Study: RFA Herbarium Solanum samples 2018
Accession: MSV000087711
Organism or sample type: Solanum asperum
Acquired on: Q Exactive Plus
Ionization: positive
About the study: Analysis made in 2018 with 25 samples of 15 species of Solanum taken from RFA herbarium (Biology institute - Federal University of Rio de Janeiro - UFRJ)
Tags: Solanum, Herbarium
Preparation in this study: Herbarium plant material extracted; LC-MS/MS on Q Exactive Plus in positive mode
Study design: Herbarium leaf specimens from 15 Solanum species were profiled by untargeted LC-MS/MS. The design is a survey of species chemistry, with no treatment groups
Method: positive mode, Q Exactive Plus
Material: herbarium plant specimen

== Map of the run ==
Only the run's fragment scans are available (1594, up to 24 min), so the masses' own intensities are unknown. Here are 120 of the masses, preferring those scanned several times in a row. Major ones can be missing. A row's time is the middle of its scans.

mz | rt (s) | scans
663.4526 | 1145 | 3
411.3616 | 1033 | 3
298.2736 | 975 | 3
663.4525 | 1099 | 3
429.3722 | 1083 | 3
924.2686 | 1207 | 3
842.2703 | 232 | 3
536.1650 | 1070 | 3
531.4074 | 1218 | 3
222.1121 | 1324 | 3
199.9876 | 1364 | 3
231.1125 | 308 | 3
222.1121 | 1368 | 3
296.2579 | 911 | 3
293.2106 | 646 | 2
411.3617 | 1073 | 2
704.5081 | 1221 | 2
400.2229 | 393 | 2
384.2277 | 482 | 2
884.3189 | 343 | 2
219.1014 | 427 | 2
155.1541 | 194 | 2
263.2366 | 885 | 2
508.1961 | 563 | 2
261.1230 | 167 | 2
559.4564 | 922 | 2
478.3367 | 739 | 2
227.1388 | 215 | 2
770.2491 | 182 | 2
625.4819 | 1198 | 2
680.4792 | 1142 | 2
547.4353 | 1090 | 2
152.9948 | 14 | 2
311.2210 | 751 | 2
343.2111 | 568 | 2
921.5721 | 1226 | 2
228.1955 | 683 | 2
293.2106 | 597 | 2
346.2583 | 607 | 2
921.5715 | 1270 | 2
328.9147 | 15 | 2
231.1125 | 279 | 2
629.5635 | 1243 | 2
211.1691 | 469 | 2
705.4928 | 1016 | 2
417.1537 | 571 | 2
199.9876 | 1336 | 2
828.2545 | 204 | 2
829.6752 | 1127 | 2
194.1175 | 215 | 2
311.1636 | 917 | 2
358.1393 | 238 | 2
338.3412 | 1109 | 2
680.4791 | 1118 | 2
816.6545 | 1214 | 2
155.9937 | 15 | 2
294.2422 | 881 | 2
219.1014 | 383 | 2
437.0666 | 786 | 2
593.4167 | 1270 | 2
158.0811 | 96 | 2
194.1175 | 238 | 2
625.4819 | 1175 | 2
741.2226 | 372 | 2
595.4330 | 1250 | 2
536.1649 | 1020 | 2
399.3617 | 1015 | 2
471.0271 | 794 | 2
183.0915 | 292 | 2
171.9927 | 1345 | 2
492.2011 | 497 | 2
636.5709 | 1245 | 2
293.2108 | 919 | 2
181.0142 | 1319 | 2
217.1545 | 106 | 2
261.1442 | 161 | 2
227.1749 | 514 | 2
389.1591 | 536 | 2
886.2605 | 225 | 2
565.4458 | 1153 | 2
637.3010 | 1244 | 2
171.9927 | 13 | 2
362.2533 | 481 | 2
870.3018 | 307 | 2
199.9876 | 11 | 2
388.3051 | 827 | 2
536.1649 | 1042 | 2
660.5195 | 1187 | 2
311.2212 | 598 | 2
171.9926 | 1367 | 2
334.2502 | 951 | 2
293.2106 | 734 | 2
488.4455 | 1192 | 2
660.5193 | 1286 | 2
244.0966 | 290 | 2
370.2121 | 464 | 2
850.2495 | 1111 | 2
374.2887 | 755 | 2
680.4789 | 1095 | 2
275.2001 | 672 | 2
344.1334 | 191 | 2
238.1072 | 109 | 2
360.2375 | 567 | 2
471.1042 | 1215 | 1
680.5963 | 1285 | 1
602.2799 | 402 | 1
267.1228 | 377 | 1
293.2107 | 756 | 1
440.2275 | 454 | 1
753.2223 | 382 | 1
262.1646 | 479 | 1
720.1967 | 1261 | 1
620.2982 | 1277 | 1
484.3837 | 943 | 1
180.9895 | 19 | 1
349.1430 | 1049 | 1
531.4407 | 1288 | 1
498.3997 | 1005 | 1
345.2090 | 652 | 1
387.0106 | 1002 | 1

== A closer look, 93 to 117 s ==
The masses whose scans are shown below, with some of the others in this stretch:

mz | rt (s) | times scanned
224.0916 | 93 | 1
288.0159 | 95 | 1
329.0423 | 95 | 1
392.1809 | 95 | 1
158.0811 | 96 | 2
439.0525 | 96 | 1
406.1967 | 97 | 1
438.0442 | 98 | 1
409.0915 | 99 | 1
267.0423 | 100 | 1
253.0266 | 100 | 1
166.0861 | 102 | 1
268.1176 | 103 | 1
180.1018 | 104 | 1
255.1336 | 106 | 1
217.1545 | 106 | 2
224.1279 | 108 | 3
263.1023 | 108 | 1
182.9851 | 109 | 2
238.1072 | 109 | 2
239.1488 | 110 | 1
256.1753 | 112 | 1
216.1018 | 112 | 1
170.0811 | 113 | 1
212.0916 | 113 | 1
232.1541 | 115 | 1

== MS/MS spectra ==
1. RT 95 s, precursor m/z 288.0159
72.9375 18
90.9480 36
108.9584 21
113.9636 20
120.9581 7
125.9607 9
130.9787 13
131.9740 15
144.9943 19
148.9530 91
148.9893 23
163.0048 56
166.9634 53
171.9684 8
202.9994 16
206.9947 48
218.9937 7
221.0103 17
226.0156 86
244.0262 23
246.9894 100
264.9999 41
Likely iron adduct ion: FeC9H14NO6+. Estimated probability 0.95.

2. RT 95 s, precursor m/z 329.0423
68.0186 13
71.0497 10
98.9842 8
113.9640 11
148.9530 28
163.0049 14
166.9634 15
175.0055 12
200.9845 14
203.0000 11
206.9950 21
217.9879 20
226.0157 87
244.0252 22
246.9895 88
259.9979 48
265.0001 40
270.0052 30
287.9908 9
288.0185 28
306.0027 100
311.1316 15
Likely iron adduct ion: FeC11H17N2O6+. Estimated probability 0.86.

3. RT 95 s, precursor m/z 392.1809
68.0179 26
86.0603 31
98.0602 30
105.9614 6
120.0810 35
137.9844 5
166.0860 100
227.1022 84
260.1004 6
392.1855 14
Ranked ion formulas (unconfirmed): C19H26N3O6+, score 0.84. Top candidate: [M+H]+ of C19H25N3O6. Under C19H26N3O6+: assigned ions: 227.1022 C10H15N2O4+, 166.0860 C9H12NO2+, 120.0810 C8H10N+, 98.0602 C5H8NO+, 86.0603 C4H8NO+.

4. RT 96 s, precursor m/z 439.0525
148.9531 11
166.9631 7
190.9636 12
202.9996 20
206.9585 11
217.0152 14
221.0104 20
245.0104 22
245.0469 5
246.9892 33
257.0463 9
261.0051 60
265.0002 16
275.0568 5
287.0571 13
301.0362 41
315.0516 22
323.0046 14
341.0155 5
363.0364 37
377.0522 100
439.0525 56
Likely iron adduct ion: FeC14H23O12+. Estimated probability 0.78.

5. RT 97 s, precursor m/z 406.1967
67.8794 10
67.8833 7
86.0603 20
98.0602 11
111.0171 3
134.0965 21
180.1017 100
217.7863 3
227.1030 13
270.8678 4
Ion C20H28N3O6+, likely [M+H]+ of C20H27N3O6; structure open. Estimated probability 0.90.
Peak formulas, by exact mass: 86.0603 C4H8NO+ | 98.0602 C5H8NO+ | 134.0965 C9H12N+ | 180.1017 C10H14NO2+ | 227.1030 C10H15N2O4+

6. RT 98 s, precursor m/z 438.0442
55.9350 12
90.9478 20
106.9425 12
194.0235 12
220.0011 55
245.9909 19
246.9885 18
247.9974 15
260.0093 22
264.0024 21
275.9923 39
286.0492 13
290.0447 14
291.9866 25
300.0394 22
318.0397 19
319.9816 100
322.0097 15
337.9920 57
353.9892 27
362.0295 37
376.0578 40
Likely iron adduct ion: FeC15H21NO9Na+. Estimated probability 0.66.

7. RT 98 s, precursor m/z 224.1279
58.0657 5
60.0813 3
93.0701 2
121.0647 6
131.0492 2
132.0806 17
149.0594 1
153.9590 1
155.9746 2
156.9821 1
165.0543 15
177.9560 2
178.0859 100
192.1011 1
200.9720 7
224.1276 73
Ion formula C12H18NO3+; adduct and structure open. Estimated probability 0.97.
Peak formulas, by exact mass: 58.0657 C3H8N+ | 121.0647 C8H9O+ | 132.0806 C9H10N+ | 165.0543 C9H9O3+ | 178.0859 C10H12NO2+ | 224.1276 C12H18NO3+ precursor

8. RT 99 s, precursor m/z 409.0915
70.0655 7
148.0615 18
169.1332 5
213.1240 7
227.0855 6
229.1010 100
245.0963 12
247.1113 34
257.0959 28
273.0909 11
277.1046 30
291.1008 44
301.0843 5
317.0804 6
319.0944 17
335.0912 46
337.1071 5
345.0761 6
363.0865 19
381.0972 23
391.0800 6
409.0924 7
Ion formula C22H17O8+; adduct and structure open. Estimated probability 0.93.
Peak formulas, by exact mass: 227.0855 C18H11+ | 229.1010 C18H13+ | 245.0963 C18H13O+ | 247.1113 C18H15O+ | 257.0959 C19H13O+ | 273.0909 C19H13O2+ | 291.1008 C19H15O3+ | 317.0804 C20H13O4+ | 335.0912 C20H15O5+ | 337.1071 C20H17O5+ | 345.0761 C21H13O5+ | 363.0865 C21H15O6+ | 381.0972 C21H17O7+ | 391.0800 C22H15O7+ | 409.0924 C22H17O8+ precursor

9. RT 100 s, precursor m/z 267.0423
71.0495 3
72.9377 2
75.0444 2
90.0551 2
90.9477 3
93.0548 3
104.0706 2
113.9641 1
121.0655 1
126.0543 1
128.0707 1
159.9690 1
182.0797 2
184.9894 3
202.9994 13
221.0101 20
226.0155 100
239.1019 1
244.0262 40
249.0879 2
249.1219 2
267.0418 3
Likely iron adduct ion: FeC10H15N2O3+. Estimated probability 0.55.

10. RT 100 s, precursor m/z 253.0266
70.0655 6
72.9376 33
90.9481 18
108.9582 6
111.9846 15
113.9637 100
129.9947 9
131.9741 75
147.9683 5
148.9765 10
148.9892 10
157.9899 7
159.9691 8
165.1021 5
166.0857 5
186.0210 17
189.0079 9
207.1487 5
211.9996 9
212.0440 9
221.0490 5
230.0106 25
Likely inorganic or metal-containing ion. Estimated probability 0.80.

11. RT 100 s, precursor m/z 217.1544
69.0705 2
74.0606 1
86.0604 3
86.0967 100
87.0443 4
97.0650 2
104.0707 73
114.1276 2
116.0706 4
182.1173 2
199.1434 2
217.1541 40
Ion C10H21N2O3+, likely [M+H]+ of C10H20N2O3; structure open. Estimated probability 0.99. Likely class: Carboxylic acids and derivatives.
Peak formulas, by exact mass: 86.0967 C5H12N+ | 87.0443 C4H7O2+ | 104.0707 C4H10NO2+ | 217.1541 C10H21N2O3+ precursor

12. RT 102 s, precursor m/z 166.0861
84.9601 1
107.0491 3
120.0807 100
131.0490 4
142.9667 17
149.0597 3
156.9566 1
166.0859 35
Ion formula C9H12NO2+; adduct and structure open. Estimated probability 1.00.
Peak formulas, by exact mass: 120.0807 C8H10N+ | 166.0859 C9H12NO2+ precursor

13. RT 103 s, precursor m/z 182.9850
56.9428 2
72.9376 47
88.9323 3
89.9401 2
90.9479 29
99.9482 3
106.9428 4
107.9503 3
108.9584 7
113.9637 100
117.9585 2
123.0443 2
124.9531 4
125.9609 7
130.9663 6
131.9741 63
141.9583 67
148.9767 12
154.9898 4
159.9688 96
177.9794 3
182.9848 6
Likely inorganic or metal-containing ion. Estimated probability 0.80.

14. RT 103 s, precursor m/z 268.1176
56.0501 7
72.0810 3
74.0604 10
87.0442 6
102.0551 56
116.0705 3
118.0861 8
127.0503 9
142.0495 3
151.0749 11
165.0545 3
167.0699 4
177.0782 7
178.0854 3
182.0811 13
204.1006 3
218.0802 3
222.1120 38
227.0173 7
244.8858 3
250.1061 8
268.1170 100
Ion C13H18NO5+, likely [M+H]+ of C13H17NO5; structure open. Estimated probability 0.82.
Peak formulas, by exact mass: 56.0501 C3H6N+ | 72.0810 C4H10N+ | 74.0604 C3H8NO+ | 87.0442 C4H7O2+ | 102.0551 C4H8NO2+ | 116.0705 C5H10NO2+ | 118.0861 C5H12NO2+ | 142.0495 C6H8NO3+ | 151.0749 C9H11O2+ | 165.0545 C9H9O3+ | 167.0699 C9H11O3+ | 177.0782 C10H11NO2+• | 178.0854 C10H12NO2+ | 182.0811 C9H12NO3+ | 218.0802 C12H12NO3+ | 222.1120 C12H16NO3+ | 268.1170 C13H18NO5+ precursor

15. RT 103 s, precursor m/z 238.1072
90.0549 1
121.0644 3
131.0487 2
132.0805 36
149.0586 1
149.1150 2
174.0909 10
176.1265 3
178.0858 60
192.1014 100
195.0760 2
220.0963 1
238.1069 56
Ion C12H16NO4+, likely [M+H]+ of C12H15NO4; structure open. Estimated probability 1.00.
Peak formulas, by exact mass: 132.0805 C9H10N+ | 174.0909 C11H12NO+ | 178.0858 C10H12NO2+ | 192.1014 C11H14NO2+ | 238.1069 C12H16NO4+ precursor
Possible structures for C12H15NO4 [M+H]+ (probability): 2-(2-carboxyethylamino)-3-phenylpropanoic acid, O=C(O)CCNC(Cc1ccccc1)C(=O)O (in silico) 22% | other 78%

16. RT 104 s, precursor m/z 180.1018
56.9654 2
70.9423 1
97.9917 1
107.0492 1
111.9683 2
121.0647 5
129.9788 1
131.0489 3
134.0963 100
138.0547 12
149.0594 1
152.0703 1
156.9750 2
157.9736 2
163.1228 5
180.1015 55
[M+H]+ of C10H13NO2; best candidate, uncertain: N-Methylphenylalanine, CNC(Cc1ccccc1)C(=O)O. Estimated probability 0.57.
Peak formulas, by exact mass: 121.0647 C8H9O+ | 134.0963 C9H12N+ | 138.0547 C7H8NO2+ | 180.1015 C10H14NO2+ precursor
Possible structures for C10H13NO2 [M+H]+ (probability): N-Methylphenylalanine, CNC(Cc1ccccc1)C(=O)O 57% | other 43%

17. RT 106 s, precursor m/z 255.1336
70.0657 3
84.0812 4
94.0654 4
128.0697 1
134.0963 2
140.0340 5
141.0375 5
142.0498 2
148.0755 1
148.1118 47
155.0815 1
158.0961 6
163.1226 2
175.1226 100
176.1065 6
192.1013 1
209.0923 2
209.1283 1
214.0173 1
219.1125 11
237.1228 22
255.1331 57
[M+H]+ of C12H18N2O4; best candidate, uncertain: pyrraline, NC(CCCCn1c(C=O)ccc1CO)C(=O)O. Estimated probability 0.69. Likely class: Carboxylic acids and derivatives.
Peak formulas, by exact mass: 84.0812 C5H10N+ | 140.0340 C6H6NO3+ | 148.1118 C10H14N+ | 158.0961 C11H12N+ | 175.1226 C11H15N2+ | 176.1065 C11H14NO+ | 219.1125 C12H15N2O2+ | 237.1228 C12H17N2O3+ | 255.1331 C12H19N2O4+ precursor
Possible structures for C12H18N2O4 [M+H]+ (probability): pyrraline, NC(CCCCn1c(C=O)ccc1CO)C(=O)O 69% | NC(CCCCc1cc(CO)[nH]c1C=O)C(=O)O 4% | other 27%

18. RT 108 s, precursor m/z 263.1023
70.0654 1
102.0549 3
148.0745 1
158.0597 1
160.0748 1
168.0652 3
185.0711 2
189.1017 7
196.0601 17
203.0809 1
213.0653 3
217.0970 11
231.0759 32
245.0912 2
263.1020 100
Ion C13H15N2O4+, likely [M+H]+ of C13H14N2O4; structure open. Estimated probability 0.76.
Peak formulas, by exact mass: 102.0549 C4H8NO2+ | 158.0597 C10H8NO+ | 168.0652 C8H10NO3+ | 185.0711 C11H9N2O+ | 189.1017 C11H13N2O+ | 196.0601 C9H10NO4+ | 203.0809 C11H11N2O2+ | 213.0653 C12H9N2O2+ | 217.0970 C12H13N2O2+ | 231.0759 C12H11N2O3+ | 245.0912 C13H13N2O3+ | 263.1020 C13H15N2O4+ precursor

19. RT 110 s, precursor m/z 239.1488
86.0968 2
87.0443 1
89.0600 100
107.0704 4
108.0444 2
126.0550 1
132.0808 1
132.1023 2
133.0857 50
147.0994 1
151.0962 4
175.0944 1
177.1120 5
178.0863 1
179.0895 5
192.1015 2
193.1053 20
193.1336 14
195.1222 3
[M+H]+ of C10H22O6, probably pentaethylene glycol, OCCOCCOCCOCCOCCO. Estimated probability 0.82.
Peak formulas, by exact mass: 89.0600 C4H9O2+ | 133.0857 C6H13O3+ | 151.0962 C6H15O4+ | 177.1120 C8H17O4+
Possible structures for C10H22O6 [M+H]+ (probability): pentaethylene glycol, OCCOCCOCCOCCOCCO 82% | other 18%

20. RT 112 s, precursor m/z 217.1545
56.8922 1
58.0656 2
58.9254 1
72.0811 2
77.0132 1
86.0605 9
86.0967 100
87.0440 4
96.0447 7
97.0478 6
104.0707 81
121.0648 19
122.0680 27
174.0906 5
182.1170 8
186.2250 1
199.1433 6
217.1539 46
Ion C10H21N2O3+, likely [M+H]+ of C10H20N2O3; structure open. Estimated probability 0.96.
Peak formulas, by exact mass: 86.0605 C4H8NO+ | 86.0967 C5H12N+ | 96.0447 C5H6NO+ | 104.0707 C4H10NO2+ | 121.0648 C8H9O+ | 182.1170 C10H16NO2+ | 199.1433 C10H19N2O2+ | 217.1539 C10H21N2O3+ precursor

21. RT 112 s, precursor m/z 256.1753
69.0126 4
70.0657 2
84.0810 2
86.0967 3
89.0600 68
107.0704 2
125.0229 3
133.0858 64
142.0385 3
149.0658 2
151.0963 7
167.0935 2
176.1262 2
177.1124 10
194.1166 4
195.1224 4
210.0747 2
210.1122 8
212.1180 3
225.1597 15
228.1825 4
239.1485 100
Likely pentaethylene glycol, OCCOCCOCCOCCOCCO or a close isomer (C10H22O6, [M+NH4]+). Estimated probability 0.73.
Peak formulas, by exact mass: 89.0600 C4H9O2+ | 133.0858 C6H13O3+ | 151.0963 C6H15O4+ | 177.1124 C8H17O4+ | 195.1224 C8H19O5+ | 239.1485 C10H23O6+
Possible structures for C10H22O6 [M+NH4]+ (probability): pentaethylene glycol, OCCOCCOCCOCCOCCO 45% | other 55%

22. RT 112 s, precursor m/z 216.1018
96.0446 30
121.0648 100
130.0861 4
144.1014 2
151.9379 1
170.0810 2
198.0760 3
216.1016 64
Ion C13H14NO2+, likely [M+H]+ of C13H13NO2; structure open. Estimated probability 0.77.
Peak formulas, by exact mass: 96.0446 C5H6NO+ | 121.0648 C8H9O+ | 216.1016 C13H14NO2+ precursor
Possible structures for C13H14NO2 [M]+ (probability): Oc1ccc(CC[n+]2cccc(O)c2)cc1 (in silico) 19% | other 81%

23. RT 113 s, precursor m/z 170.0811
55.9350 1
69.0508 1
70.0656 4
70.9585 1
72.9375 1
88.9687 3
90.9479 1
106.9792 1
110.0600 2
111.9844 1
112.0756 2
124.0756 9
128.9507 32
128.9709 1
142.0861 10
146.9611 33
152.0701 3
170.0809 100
Tentative composition C8H12NO3+.

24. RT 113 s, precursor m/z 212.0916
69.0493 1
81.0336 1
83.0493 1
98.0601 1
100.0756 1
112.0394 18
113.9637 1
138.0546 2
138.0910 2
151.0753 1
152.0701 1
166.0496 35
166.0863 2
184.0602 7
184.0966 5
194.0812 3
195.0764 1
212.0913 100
Ion formula C10H14NO4+; adduct and structure open. Estimated probability 1.00.
Peak formulas, by exact mass: 112.0394 C5H6NO2+ | 138.0546 C7H8NO2+ | 138.0910 C8H12NO+ | 166.0496 C8H8NO3+ | 166.0863 C9H12NO2+ | 184.0602 C8H10NO4+ | 184.0966 C9H14NO3+ | 194.0812 C10H12NO3+ | 212.0913 C10H14NO4+ precursor

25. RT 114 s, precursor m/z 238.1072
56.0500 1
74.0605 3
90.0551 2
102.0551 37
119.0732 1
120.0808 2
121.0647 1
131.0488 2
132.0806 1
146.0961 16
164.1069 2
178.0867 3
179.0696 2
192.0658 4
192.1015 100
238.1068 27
Ion C12H16NO4+, likely [M+H]+ of C12H15NO4; structure open. Estimated probability 0.95.
Peak formulas, by exact mass: 102.0551 C4H8NO2+ | 146.0961 C10H12N+ | 192.0658 C10H10NO3+ | 192.1015 C11H14NO2+ | 238.1068 C12H16NO4+ precursor

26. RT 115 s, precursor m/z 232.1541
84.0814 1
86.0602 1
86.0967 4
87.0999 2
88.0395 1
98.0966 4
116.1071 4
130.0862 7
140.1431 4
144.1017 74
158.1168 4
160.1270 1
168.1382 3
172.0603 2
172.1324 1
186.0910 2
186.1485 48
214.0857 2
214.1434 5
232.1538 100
Ion formula C11H22NO4+; adduct and structure open. Estimated probability 0.99.
Peak formulas, by exact mass: 86.0967 C5H12N+ | 98.0966 C6H12N+ | 116.1071 C6H14NO+ | 130.0862 C6H12NO2+ | 140.1431 C9H18N+ | 144.1017 C7H14NO2+ | 158.1168 C8H16NO2+ | 168.1382 C10H18NO+ | 186.1485 C10H20NO2+ | 214.1434 C11H20NO3+ | 232.1538 C11H22NO4+ precursor

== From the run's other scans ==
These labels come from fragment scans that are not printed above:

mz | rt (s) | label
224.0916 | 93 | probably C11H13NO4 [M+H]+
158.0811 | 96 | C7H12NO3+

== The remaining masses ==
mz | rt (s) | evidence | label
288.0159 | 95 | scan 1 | probably an iron adduct ion
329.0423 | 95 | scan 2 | probably an iron adduct ion
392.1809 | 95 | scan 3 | unlabelled
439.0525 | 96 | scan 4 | probably an iron adduct ion
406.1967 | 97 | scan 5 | probably C20H27N3O6 [M+H]+
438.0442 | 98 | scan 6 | probably an iron adduct ion
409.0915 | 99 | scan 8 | C22H17O8+
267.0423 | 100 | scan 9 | probably an iron adduct ion
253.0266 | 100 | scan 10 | probably an inorganic or metal-containing ion
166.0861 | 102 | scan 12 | C9H12NO2+
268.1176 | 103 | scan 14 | probably C13H17NO5 [M+H]+
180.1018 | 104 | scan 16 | tentatively N-Methylphenylalanine, C10H13NO2 [M+H]+
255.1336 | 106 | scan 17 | tentatively pyrraline, C12H18N2O4 [M+H]+
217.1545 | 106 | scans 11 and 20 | probably C10H20N2O3 [M+H]+
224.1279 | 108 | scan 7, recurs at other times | C12H18NO3+ (perhaps background, or a peak's tail)
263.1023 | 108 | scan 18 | probably C13H14N2O4 [M+H]+
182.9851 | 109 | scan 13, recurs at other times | probably an inorganic or metal-containing ion (perhaps background, or a peak's tail)
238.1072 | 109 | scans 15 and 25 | probably C12H15NO4 [M+H]+
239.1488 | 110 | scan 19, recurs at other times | likely pentaethylene glycol, C10H22O6 [M+H]+, usually a lab contaminant (perhaps background, or a peak's tail)
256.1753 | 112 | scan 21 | likely pentaethylene glycol or an isomer, C10H22O6 [M+NH4]+, usually a lab contaminant
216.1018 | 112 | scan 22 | probably C13H13NO2 [M+H]+
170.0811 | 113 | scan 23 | tentatively C8H12NO3+
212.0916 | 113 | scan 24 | C10H14NO4+
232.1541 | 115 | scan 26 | C11H22NO4+